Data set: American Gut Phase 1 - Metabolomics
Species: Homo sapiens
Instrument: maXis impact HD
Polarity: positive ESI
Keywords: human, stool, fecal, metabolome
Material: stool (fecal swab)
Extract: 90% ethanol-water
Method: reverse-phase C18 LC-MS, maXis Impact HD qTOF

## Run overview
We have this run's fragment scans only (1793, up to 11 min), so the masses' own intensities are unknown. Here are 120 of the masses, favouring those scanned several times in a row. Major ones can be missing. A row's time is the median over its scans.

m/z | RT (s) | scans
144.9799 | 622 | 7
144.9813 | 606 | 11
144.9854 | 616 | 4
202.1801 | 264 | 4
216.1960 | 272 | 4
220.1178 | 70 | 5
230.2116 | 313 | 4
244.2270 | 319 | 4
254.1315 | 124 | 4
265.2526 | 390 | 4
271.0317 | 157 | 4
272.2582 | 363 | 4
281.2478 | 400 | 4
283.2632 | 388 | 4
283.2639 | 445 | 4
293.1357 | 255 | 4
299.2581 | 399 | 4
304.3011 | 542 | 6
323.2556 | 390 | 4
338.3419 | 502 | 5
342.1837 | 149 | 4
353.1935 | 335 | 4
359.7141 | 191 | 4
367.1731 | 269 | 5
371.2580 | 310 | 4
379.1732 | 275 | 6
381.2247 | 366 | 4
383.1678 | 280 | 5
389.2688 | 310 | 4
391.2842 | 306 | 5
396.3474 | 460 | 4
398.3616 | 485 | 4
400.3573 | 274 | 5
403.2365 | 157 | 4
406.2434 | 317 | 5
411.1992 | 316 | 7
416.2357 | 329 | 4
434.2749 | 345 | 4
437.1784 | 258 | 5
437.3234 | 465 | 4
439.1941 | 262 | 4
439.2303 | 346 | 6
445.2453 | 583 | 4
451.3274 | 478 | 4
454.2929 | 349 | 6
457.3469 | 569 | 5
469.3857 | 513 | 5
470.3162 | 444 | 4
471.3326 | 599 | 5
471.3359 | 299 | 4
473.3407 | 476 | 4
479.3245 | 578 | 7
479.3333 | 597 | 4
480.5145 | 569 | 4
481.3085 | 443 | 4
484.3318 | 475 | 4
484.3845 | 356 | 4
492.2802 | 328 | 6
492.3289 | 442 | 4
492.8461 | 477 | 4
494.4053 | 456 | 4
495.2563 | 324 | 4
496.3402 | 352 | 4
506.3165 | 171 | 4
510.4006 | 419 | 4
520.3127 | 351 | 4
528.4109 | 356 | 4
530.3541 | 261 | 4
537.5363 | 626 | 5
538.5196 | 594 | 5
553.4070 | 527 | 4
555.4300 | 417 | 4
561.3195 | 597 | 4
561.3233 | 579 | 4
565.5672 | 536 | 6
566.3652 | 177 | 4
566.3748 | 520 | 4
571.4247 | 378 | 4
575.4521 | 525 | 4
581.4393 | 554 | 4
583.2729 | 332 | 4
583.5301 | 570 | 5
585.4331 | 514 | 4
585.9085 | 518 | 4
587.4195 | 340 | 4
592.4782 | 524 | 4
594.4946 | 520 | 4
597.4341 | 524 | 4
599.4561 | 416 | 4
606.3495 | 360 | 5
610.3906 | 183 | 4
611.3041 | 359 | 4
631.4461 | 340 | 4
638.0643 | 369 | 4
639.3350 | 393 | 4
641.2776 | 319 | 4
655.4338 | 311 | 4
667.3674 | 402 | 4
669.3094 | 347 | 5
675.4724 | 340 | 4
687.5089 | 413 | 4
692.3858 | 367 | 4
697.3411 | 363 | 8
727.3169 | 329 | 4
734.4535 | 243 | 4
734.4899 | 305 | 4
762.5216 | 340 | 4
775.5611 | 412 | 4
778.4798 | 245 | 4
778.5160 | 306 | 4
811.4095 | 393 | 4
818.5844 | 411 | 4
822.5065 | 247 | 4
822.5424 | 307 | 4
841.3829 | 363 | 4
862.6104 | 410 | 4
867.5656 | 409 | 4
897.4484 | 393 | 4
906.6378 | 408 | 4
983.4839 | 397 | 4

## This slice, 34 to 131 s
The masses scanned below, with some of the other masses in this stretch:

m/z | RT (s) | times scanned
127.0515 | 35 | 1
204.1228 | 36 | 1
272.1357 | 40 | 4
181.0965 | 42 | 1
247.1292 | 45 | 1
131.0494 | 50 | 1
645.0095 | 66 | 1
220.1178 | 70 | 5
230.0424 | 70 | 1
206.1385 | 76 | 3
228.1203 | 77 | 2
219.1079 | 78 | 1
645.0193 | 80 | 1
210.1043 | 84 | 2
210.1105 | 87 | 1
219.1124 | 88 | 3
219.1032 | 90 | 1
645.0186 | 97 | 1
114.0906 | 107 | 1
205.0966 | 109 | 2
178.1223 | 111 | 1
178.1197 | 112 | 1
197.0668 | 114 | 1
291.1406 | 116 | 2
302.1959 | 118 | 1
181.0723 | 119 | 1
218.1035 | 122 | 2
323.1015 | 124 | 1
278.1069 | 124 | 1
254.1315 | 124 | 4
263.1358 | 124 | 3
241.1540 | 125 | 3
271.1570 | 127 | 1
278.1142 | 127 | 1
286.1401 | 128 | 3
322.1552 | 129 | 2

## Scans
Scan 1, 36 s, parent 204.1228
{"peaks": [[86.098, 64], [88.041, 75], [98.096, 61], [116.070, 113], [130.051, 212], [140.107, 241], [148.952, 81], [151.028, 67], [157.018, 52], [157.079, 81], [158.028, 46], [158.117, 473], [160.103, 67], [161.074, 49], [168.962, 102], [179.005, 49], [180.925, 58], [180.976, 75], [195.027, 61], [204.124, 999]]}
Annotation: Composition C9H18NO4+; not identified further.

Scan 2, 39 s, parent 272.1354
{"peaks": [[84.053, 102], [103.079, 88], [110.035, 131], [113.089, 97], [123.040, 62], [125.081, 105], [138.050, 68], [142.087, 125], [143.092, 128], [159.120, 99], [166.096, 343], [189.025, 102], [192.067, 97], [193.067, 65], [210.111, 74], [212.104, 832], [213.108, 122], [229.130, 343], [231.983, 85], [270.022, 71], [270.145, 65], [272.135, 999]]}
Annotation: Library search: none. Formula: undetermined. Precursor loses HNCO to 229.130, C5H7NO3 to 143.092. Fragments with one fitting formula: 143.092 C5H11N4O+, 125.081 C5H9N4+.

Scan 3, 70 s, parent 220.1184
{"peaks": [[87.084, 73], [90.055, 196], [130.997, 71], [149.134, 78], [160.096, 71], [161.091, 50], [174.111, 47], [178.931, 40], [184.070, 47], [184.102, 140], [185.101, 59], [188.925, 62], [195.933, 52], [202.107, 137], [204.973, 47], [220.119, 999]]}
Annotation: Tentatively pantothenic acid, CC(C)(CO)C(O)C(=O)NCCC(=O)O or a related isomer (C9H17NO5, [M+H]+).

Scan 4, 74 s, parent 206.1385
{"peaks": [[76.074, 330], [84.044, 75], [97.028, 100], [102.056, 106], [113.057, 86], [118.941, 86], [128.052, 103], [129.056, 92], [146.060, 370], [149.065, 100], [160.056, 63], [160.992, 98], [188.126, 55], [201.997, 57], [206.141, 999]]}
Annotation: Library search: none. Formula: undetermined. Precursor loses H2O to 188.126.

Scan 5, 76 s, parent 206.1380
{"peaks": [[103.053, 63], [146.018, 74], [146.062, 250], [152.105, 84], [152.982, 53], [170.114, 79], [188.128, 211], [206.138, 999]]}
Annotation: Ion C9H20NO4+, likely [M+H]+ of C9H19NO4; structure open.

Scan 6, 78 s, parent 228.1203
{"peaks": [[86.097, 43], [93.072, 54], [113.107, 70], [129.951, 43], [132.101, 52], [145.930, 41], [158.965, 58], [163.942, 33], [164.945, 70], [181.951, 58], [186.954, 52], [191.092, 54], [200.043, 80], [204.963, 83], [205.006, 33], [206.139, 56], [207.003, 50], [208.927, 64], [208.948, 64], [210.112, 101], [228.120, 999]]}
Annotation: Appears at about the same time as scan 5, and together they fit one molecule, C9H19NO4, as [M+H]+ there and [M+Na]+ here. The ion is then C9H19NNaO4+.

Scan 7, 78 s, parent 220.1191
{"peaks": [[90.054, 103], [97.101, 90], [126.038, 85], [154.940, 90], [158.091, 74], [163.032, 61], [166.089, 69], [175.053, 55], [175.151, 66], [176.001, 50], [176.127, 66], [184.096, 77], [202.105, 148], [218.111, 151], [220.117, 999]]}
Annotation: Composition C9H18NO5+; not identified further. A better scan would help confirm this.

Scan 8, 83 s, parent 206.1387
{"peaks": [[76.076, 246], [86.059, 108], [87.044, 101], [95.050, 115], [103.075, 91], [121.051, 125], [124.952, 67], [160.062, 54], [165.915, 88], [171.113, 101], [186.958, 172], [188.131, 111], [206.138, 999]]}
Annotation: [M+H]+ of C9H19NO4; best candidate, uncertain: Dexpanthenol, CC(C)(CO)C(O)C(=O)NCCCO.

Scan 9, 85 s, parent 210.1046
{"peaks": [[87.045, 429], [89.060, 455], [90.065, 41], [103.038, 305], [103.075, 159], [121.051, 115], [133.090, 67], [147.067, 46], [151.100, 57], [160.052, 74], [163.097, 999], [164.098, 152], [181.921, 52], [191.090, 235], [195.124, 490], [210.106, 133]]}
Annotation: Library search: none. Formula: undetermined.

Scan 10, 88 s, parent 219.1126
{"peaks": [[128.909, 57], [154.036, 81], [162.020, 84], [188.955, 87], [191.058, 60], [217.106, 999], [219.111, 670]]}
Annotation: Composition C12H15N2O2+; not identified further. A better scan would help confirm this.

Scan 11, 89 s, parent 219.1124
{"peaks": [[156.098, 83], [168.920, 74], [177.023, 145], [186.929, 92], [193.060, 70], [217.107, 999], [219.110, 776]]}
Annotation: Composition C12H15N2O2+; not identified further. A better scan would help confirm this.

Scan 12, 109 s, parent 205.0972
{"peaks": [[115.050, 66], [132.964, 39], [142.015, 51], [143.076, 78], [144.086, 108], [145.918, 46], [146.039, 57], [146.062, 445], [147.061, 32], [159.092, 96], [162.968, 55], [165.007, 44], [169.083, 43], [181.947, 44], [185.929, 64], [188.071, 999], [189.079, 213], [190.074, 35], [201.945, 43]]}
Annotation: [M+H]+ of C11H12N2O2; best candidate, uncertain: Tryptophan, NC(Cc1c[nH]c2ccccc12)C(=O)O. Likely class: Indoles and derivatives. A better scan would help confirm this.
Structure candidates for C11H12N2O2 [M+H]+, most likely first: Tryptophan, NC(Cc1c[nH]c2ccccc12)C(=O)O (0.70) | 2-(1H-indol-3-ylmethylamino)acetic acid, O=C(O)CNCc1c[nH]c2ccccc12 (0.04) | none of these (0.26)
Peak assignments: 189.079: C11H11NO2+• | 188.071: C11H10NO2+ | 159.092: C10H11N2+ | 115.050: C4H7N2O2+

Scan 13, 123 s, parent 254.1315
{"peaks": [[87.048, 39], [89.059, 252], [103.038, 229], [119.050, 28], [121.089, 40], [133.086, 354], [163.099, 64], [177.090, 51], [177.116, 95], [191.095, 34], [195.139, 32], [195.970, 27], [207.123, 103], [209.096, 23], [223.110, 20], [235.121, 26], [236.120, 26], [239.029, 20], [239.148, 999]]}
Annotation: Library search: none. Formula: undetermined.

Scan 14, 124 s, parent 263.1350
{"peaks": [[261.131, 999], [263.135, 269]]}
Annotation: Tentative composition C12H20N2NaO3+. This ion alone may not settle the call.

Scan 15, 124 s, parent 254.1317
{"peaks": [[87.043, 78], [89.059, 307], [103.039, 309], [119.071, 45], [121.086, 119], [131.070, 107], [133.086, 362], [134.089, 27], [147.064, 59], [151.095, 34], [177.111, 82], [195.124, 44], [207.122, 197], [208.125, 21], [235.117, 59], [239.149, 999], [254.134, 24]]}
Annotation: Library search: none. Formula: undetermined.

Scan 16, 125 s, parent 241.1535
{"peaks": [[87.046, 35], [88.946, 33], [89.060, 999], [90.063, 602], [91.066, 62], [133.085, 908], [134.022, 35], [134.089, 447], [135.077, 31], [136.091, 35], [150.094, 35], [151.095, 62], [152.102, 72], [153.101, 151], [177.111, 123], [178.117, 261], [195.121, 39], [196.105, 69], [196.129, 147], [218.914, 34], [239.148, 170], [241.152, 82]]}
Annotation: Ion C12H21N2O3+, likely [M+H]+ of C12H20N2O3; structure open. A better scan would help confirm this.
Peak assignments: 153.101: C8H13N2O+

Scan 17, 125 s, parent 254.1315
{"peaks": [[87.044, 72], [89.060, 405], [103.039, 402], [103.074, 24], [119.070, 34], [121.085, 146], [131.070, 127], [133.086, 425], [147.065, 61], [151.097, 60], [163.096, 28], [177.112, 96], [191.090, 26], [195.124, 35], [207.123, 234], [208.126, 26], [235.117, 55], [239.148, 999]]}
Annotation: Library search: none. Formula: undetermined.

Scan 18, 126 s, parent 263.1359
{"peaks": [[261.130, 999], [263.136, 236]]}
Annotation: Elutes with scan 16, and together they fit one molecule, C12H20N2O3, as [M+H]+ there and [M+Na]+ here. That would make the ion C12H20N2NaO3+.

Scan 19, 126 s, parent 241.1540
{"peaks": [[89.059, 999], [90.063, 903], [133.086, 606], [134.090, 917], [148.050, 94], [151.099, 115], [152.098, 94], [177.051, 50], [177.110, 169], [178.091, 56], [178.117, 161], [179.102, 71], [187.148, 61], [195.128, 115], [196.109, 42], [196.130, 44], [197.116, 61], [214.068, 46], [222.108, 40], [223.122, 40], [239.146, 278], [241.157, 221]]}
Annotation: Tentative composition C12H21N2O3+. A better scan would help confirm this.

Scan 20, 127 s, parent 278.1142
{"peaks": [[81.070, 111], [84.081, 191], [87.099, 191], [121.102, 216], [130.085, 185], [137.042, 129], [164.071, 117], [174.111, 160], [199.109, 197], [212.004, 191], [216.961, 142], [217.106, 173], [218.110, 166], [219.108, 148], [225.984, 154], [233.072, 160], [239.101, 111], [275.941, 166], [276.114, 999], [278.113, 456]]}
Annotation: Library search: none. Formula: undetermined. Fragments with one fitting formula: 121.102 C9H13+, 84.081 C5H10N+, 81.070 C6H9+. Possible markers: 84.081 (lysine or pipecolate immonium).

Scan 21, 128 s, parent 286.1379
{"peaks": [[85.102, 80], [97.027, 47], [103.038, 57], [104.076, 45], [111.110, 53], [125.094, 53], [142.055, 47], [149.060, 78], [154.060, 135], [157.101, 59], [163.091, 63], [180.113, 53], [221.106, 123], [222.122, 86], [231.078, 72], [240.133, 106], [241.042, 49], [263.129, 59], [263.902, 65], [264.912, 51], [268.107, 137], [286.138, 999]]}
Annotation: Tentative composition C12H20N3O5+. A better scan would help confirm this.

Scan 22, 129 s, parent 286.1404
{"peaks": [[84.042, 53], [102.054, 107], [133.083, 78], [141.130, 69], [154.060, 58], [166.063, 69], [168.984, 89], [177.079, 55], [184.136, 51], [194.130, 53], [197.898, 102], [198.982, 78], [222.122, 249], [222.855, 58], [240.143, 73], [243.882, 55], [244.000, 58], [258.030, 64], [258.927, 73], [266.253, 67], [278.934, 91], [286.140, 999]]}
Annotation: Tentative composition C12H20N3O5+. A better scan would help confirm this.

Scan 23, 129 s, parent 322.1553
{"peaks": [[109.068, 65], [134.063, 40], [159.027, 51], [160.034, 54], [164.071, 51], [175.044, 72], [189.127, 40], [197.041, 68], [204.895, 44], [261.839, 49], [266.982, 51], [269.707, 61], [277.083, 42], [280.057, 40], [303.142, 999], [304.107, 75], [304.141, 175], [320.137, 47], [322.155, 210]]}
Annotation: Tentative composition C19H20N3O2+. A better scan would help confirm this.

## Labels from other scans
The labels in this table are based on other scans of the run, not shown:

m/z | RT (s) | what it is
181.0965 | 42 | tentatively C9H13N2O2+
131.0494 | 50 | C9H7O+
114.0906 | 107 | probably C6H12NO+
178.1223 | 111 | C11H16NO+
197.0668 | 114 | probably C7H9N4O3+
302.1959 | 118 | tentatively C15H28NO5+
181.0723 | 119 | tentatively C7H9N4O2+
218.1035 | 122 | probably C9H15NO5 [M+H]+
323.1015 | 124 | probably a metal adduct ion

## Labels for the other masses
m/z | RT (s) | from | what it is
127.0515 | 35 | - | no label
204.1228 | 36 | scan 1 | probably C9H18NO4+
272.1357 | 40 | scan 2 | no label
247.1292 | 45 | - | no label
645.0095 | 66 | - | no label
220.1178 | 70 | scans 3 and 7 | tentatively pantothenic acid or an isomer, C9H17NO5 [M+H]+
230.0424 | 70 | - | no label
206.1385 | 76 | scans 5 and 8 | tentatively Dexpanthenol, C9H19NO4 [M+H]+
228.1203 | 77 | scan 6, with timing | probably [M+Na]+ of the molecule that gives 206.1385 (tentatively Dexpanthenol)
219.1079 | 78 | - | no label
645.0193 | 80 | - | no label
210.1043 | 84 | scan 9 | no label
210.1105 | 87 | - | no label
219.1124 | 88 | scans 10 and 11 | probably C12H15N2O2+
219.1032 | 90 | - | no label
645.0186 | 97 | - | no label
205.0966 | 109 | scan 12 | tentatively Tryptophan, C11H12N2O2 [M+H]+
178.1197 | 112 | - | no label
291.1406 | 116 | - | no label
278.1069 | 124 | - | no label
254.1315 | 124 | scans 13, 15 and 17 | no label
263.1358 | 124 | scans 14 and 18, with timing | probably [M+Na]+ of the molecule that gives 241.1540 (C12H20N2O3)
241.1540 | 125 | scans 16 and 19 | probably C12H20N2O3 [M+H]+
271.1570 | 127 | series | probably an ethoxylated polymer, one of a series with steps of C2H4O
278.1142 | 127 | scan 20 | no label
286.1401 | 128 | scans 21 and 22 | tentatively C12H20N3O5+
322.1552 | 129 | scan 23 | tentatively C19H20N3O2+

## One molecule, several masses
- At 76 s, 2 masses probably come from one molecule, tentatively Dexpanthenol (C9H19NO4): 206.1385 [M+H]+ and 228.1203 [M+Na]+.
- At 125 s, 2 masses probably come from one molecule, C12H20N2O3: 241.1540 [M+H]+ and 263.1358 [M+Na]+.